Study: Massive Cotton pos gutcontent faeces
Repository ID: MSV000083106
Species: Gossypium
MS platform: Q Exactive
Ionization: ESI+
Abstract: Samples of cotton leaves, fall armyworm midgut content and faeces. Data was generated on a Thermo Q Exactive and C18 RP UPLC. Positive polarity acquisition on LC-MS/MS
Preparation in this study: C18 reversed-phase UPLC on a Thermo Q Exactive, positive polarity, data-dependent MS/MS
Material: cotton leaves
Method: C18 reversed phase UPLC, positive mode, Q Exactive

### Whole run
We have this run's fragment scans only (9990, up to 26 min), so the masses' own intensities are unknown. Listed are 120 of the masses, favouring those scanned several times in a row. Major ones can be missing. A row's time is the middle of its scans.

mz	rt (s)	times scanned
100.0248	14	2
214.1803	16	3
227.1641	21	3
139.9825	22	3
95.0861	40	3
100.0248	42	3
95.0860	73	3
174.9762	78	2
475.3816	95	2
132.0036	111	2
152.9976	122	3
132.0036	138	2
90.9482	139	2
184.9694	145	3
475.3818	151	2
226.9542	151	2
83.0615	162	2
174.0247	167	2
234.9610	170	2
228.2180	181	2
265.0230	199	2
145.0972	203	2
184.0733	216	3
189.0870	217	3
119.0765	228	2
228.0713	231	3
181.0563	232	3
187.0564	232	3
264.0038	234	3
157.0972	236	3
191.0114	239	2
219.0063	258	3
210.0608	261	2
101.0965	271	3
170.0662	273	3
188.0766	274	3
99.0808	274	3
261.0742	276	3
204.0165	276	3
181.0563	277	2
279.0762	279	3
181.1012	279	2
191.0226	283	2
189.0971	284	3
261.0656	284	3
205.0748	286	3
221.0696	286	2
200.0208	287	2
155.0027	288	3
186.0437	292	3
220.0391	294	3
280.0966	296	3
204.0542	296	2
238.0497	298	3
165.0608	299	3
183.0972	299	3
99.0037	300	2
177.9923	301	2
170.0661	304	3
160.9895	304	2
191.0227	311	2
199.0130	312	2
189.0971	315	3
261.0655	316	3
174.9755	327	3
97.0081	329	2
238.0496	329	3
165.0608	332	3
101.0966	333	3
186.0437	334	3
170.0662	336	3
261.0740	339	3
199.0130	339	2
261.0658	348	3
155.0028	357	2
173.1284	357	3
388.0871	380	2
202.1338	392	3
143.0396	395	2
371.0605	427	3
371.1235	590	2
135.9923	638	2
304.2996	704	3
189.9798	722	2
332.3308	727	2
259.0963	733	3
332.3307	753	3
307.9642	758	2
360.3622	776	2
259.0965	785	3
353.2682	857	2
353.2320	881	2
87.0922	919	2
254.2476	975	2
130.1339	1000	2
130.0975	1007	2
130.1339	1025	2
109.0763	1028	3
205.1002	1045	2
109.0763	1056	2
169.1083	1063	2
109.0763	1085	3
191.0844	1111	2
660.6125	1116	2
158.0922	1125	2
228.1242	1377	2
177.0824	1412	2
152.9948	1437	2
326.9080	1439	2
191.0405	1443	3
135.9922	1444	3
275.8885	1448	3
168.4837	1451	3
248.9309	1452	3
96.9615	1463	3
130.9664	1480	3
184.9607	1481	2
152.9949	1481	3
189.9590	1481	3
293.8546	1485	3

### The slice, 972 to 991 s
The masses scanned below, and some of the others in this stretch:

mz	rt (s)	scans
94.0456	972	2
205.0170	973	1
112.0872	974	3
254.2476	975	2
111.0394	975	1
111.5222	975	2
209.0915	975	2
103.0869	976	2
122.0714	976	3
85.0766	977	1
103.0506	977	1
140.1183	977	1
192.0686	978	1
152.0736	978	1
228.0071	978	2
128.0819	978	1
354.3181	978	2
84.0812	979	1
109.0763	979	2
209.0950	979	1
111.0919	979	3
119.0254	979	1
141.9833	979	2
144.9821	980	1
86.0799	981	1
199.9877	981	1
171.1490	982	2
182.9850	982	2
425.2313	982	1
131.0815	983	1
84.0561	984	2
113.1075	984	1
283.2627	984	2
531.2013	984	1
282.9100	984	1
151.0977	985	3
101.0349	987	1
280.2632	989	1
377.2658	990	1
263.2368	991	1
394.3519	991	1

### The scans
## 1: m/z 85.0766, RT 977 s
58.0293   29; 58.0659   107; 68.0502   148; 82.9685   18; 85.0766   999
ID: Ion C4H9N2+, likely [M+H]+ of C4H8N2; structure open. Estimated probability 0.84.
Peak assignments:
- 85.0766 C4H9N2+ (precursor)
- 68.0502 C4H6N+ (NH3 lost)
- 58.0659 C3H8N+ (HCN lost)

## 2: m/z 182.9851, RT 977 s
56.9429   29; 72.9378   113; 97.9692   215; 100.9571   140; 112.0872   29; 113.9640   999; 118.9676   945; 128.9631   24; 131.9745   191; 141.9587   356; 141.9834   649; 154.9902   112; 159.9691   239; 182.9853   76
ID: Likely iron adduct ion: FeC5H7N2O2+. Estimated probability 0.93.

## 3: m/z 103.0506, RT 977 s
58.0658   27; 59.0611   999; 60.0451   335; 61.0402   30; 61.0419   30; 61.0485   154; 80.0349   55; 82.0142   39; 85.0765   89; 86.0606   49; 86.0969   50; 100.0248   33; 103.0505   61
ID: Ion C3H7N2O2+, likely [M+H]+ of C3H6N2O2; structure open. Estimated probability 0.83.
Candidates for C3H6N2O2 [M+H]+, with the chance of each:
- Cycloserine, NC1CONC1=O (34%)
- 3-Amino-2-oxazolidone, NN1CCOC1=O (5%)
- not listed (61%)
Peak assignments:
- 103.0505 C3H7N2O2+ (precursor)
- 60.0451 C2H6NO+ (HNCO lost)
- 59.0611 C2H7N2+ (CO2 lost)

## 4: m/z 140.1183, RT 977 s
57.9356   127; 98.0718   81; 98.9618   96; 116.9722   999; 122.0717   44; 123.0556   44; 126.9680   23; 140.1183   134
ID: Tentative composition C7H14N3+. Much of the strong signal is not assigned to this ion.

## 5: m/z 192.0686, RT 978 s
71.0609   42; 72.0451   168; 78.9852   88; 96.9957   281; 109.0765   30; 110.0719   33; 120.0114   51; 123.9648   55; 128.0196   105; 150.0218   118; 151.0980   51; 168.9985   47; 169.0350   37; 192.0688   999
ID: Formula candidates: C7H14NO3S+, score 0.35. Losses from the precursor: C3H6 to 150.0218. By mass alone: 72.0451 C3H6NO+.

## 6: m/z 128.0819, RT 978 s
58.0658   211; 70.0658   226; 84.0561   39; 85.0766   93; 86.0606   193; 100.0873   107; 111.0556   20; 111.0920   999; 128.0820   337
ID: Tentative composition C5H10N3O+.

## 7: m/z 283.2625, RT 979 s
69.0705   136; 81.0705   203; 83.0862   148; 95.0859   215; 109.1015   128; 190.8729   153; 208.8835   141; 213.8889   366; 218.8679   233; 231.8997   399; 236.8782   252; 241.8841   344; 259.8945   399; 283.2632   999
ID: Tentative composition C18H35O2+. Much of the strong signal is not assigned to this ion.

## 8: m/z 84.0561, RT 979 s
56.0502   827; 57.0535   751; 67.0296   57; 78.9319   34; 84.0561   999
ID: Ion C3H6N3+, likely [M+H]+ of C3H5N3; structure open.

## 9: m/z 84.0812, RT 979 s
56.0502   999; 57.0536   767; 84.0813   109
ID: Ion C5H10N+, likely [M+H]+ of C5H9N; structure open. Estimated probability 0.75.
Peak assignments:
- 84.0813 C5H10N+ (precursor)
- 56.0502 C3H6N+ (C2H4 lost)

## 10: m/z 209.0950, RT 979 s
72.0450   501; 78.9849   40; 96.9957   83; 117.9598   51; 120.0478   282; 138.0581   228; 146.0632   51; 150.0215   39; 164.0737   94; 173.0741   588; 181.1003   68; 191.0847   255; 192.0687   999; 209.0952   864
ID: Tentative composition C7H17N2O3S+. The call may need more than this one scan. Estimated probability 0.79.
Peak assignments:
- 209.0952 C7H17N2O3S+ (precursor)
- 192.0687 C7H14NO3S+ (NH3 lost)
- 191.0847 C7H15N2O2S+ (H2O lost)
- 181.1003 C6H17N2O2S+ (CO lost)
- 173.0741 C7H13N2OS+ (2 H2O lost)
- 164.0737 C6H14NO2S+ (CH3NO lost)
- 146.0632 C6H12NOS+ (CH5NO2 lost)
- 138.0581 C4H12NO2S+ (C3H5NO lost)
- 120.0478 C4H10NOS+ (C3H7NO2 lost)
- 96.9957 CH5O3S+ (C6H12N2 lost)
- 78.9849 CH3O2S+ (C6H14N2O lost)
- 72.0450 C3H6NO+ (C4H11NO2S lost)

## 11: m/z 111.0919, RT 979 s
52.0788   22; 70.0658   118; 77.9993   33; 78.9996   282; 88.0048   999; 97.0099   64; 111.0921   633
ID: Ion formula C6H11N2+; adduct and structure open. This scan alone may not settle the call. Much of the strong signal is not assigned to this ion.

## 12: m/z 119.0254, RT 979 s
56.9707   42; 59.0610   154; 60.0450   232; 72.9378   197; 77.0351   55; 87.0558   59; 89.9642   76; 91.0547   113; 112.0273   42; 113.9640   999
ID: Likely inorganic or metal-containing ion. Estimated probability 0.80.

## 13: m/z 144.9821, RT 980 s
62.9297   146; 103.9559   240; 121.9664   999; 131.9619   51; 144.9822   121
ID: Likely inorganic or metal-containing ion. Estimated probability 0.80.

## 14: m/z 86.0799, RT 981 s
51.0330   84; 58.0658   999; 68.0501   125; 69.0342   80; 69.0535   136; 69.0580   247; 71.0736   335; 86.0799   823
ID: Losses from the precursor: NH3 to 69.0535.

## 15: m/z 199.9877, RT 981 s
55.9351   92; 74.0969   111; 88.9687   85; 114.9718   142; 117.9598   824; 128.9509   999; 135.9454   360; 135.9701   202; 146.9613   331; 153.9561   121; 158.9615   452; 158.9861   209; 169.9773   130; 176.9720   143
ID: Likely inorganic or metal-containing ion. Estimated probability 0.80.

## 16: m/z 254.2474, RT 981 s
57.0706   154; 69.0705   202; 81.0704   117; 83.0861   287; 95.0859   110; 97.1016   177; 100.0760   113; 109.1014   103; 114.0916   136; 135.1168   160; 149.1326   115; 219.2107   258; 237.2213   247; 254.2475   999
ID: Ion C16H32NO+, likely [M+H]+ of C16H31NO; structure open. Estimated probability 0.78.
Peak assignments:
- 254.2475 C16H32NO+ (precursor)
- 237.2213 C16H29O+ (NH3 lost)
- 219.2107 C16H27+ (H2O + NH3 lost)
- 135.1168 C10H15+
- 114.0916 C6H12NO+ (C10H20 lost)
- 109.1014 C8H13+ (C8H19NO lost)
- 100.0760 C5H10NO+ (C11H22 lost)
- 97.1016 C7H13+ (C9H19NO lost)
- 95.0859 C7H11+ (C9H21NO lost)
- 83.0861 C6H11+ (C10H21NO lost)
- 81.0704 C6H9+ (C10H23NO lost)
- 69.0705 C5H9+ (C11H23NO lost)
- 57.0706 C4H9+ (C12H23NO lost)

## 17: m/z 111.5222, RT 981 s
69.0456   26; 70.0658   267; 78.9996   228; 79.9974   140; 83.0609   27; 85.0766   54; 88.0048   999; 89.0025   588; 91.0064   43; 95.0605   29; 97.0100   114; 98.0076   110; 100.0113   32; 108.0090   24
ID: No annotation.

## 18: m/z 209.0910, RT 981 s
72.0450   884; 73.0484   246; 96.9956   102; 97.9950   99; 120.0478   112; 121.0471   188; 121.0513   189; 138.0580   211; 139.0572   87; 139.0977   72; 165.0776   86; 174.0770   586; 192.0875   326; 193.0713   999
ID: By mass alone: 139.0977 C6H11N4+, 72.0450 C3H6NO+.

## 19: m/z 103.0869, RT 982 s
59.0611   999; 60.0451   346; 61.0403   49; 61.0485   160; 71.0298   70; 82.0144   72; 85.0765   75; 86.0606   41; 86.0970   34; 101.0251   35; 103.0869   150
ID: Ion C4H11N2O+, likely [M+H]+ of C4H10N2O; structure open. Estimated probability 0.89.
Candidates for C4H10N2O [M+H]+, with the chance of each:
- 2,5-dimethyl-1,3,4-oxadiazolidine, CC1NNC(C)O1 (9%)
- 3,5-dimethyl-1,2,4-oxadiazolidine, CC1NOC(C)N1 (3%)
- not listed (88%)
Peak assignments:
- 103.0869 C4H11N2O+ (precursor)
- 86.0606 C4H8NO+ (NH3 lost)
- 85.0765 C4H9N2+ (H2O lost)
- 60.0451 C2H6NO+ (C2H5N lost)
- 59.0611 C2H7N2+ (C2H4O lost)

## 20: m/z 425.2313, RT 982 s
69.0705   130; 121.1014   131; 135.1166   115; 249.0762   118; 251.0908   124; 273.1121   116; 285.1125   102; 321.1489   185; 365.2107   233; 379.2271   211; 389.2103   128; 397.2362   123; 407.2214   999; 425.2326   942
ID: Tentative composition C26H33O5+. Estimated probability 0.86.
Peak assignments:
- 425.2326 C26H33O5+ (precursor)
- 407.2214 C26H31O4+ (H2O lost)
- 379.2271 C25H31O3+ (CH2O2 lost)
- 321.1489 C21H21O3+ (C5H12O2 lost)
- 285.1125 C17H17O4+ (C9H16O lost)
- 273.1121 C16H17O4+ (C10H16O lost)
- 249.0762 C13H13O5+ (C13H20 lost)
- 135.1166 C10H15+
- 121.1014 C9H13+
- 69.0705 C5H9+

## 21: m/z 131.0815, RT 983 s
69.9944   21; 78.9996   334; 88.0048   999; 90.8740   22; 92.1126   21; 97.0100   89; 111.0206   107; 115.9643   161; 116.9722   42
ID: Tentative composition C5H11N2O2+. Another ion of the same compound would help confirm this. Much of the strong signal is not assigned to this ion.

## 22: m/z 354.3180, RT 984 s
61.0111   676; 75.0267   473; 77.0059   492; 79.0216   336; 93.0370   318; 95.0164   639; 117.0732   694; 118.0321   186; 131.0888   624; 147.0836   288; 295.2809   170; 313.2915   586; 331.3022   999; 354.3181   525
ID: No annotation.

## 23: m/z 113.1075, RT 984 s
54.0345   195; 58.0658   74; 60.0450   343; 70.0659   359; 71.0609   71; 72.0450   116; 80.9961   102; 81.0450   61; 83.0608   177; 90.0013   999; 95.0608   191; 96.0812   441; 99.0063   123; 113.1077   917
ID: Ion formula C6H13N2+; adduct and structure open. Possibly formed in the source.

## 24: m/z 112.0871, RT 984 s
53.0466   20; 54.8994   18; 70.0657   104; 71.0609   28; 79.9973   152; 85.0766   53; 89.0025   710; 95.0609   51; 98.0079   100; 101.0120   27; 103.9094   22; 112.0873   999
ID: Ion C5H10N3+, likely [M+H]+ of C5H9N3; structure open.

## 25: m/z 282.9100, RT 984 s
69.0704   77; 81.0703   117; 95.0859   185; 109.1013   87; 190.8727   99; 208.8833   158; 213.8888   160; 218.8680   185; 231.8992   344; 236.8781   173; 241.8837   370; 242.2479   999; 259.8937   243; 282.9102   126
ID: Likely inorganic or metal-containing ion. This scan alone may not settle the call. Estimated probability 0.78.

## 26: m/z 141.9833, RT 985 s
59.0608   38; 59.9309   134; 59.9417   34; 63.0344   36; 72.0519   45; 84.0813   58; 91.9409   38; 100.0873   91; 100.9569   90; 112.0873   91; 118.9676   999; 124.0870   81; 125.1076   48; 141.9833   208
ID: Not annotated.

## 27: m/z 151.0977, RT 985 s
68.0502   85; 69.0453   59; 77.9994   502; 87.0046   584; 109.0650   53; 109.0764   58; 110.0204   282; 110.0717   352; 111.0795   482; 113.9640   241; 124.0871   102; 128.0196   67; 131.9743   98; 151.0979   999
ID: Ion formula C7H11N4+; adduct and structure open.

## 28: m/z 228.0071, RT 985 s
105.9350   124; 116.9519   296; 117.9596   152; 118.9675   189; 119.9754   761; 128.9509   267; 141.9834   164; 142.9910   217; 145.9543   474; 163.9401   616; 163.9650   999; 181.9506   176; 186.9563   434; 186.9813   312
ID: Likely inorganic or metal-containing ion. Estimated probability 0.80.

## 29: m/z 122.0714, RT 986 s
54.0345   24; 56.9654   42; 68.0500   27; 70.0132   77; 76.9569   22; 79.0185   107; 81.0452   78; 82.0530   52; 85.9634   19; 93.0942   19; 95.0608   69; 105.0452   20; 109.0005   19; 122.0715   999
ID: Ion formula C6H8N3+; adduct and structure open.

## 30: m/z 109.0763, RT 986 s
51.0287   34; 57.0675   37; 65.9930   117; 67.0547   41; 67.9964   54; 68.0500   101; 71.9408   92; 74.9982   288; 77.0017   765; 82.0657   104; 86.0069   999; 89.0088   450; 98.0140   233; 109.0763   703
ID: Ion formula C6H9N2+; adduct and structure open. Possibly formed in the source. Much of the strong signal is not assigned to this ion.

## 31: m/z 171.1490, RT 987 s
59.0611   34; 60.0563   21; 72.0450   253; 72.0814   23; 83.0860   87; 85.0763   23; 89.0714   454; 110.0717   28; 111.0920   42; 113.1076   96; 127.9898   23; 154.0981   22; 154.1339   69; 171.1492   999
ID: [M+H]+ of C9H18N2O; best candidate, uncertain: 3-Cyclohexyl-1,1-dimethylurea, CN(C)C(=O)NC1CCCCC1. Estimated probability 0.67.
Candidates for C9H18N2O [M+H]+, with the chance of each:
- 3-Cyclohexyl-1,1-dimethylurea, CN(C)C(=O)NC1CCCCC1 (67%)
- not listed (33%)
Peak assignments:
- 171.1492 C9H19N2O+ (precursor)
- 113.1076 C6H13N2+ (C3H6O lost)
- 111.0920 C6H11N2+ (C3H8O lost)
- 89.0714 C3H9N2O+ (C6H10 lost)
- 85.0763 C4H9N2+ (C5H10O lost)
- 83.0860 C6H11+ (C3H8N2O lost)
- 72.0814 C4H10N+ (C5H9NO lost)
- 72.0450 C3H6NO+ (C6H13N lost)
- 59.0611 C2H7N2+ (C7H12O lost)

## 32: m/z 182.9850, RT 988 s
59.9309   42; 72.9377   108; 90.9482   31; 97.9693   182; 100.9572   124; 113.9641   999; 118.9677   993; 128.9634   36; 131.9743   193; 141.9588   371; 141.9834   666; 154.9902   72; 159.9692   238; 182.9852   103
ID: Likely iron adduct ion: FeC5H7N2O2+. Estimated probability 0.93.

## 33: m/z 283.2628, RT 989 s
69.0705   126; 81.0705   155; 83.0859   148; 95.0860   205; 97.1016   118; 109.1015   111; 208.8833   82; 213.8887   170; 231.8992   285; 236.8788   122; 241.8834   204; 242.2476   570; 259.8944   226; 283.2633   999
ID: Tentative composition C18H35O2+.

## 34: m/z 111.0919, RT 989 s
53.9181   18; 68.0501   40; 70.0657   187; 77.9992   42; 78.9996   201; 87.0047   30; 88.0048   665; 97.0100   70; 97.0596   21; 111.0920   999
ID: Ion formula C6H11N2+; adduct and structure open. This scan alone may not settle the call.

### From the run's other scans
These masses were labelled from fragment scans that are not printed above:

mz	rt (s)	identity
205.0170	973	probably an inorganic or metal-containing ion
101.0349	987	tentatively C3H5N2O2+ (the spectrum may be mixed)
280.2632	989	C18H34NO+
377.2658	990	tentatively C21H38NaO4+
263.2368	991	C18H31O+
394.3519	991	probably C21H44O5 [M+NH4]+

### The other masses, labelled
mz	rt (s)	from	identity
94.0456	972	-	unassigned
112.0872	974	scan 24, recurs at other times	probably C5H9N3 [M+H]+ (perhaps background, or a peak's tail)
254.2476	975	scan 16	probably C16H31NO [M+H]+
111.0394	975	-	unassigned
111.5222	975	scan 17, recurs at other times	unassigned (perhaps background, or a peak's tail)
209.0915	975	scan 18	unassigned
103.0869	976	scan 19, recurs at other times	probably C4H10N2O [M+H]+ (perhaps background, or a peak's tail)
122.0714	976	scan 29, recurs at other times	probably C6H8N3+ (perhaps background, or a peak's tail)
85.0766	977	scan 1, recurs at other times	probably C4H8N2 [M+H]+ (perhaps background, or a peak's tail)
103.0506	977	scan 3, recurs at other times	probably C3H6N2O2 [M+H]+ (perhaps background, or a peak's tail)
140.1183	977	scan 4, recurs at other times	tentatively C7H14N3+ (the spectrum may be mixed) (perhaps background, or a peak's tail)
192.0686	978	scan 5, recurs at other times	unassigned (perhaps background, or a peak's tail)
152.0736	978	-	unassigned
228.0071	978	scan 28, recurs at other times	probably an inorganic or metal-containing ion (perhaps background, or a peak's tail)
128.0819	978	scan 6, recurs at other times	tentatively C5H10N3O+ (perhaps background, or a peak's tail)
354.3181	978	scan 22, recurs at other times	unassigned (perhaps background, or a peak's tail)
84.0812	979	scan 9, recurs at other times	probably C5H9N [M+H]+ (perhaps background, or a peak's tail)
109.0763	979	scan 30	probably C6H9N2+ (the spectrum may be mixed)
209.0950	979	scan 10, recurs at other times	tentatively C7H17N2O3S+ (perhaps background, or a peak's tail)
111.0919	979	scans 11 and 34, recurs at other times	probably C6H11N2+ (the spectrum may be mixed) (perhaps background, or a peak's tail)
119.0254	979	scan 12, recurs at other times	probably an inorganic or metal-containing ion (perhaps background, or a peak's tail)
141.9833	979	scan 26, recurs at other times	unassigned (perhaps background, or a peak's tail)
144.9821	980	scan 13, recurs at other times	probably an inorganic or metal-containing ion (perhaps background, or a peak's tail)
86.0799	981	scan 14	unassigned
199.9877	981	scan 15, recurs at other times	probably an inorganic or metal-containing ion (perhaps background, or a peak's tail)
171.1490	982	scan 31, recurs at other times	tentatively 3-Cyclohexyl-1,1-dimethylurea, C9H18N2O [M+H]+ (perhaps background, or a peak's tail)
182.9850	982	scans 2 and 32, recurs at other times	probably an iron adduct ion (perhaps background, or a peak's tail)
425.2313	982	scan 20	tentatively C26H33O5+
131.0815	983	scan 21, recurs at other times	tentatively C5H11N2O2+ (the spectrum may be mixed) (perhaps background, or a peak's tail)
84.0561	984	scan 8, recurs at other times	probably C3H5N3 [M+H]+ (perhaps background, or a peak's tail)
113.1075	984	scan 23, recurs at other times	probably C6H13N2+ (perhaps background, or a peak's tail)
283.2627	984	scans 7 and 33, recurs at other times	tentatively C18H35O2+ (the spectrum may be mixed) (perhaps background, or a peak's tail)
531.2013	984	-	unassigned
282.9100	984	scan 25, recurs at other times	probably an inorganic or metal-containing ion (perhaps background, or a peak's tail)
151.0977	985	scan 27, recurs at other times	probably C7H11N4+ (perhaps background, or a peak's tail)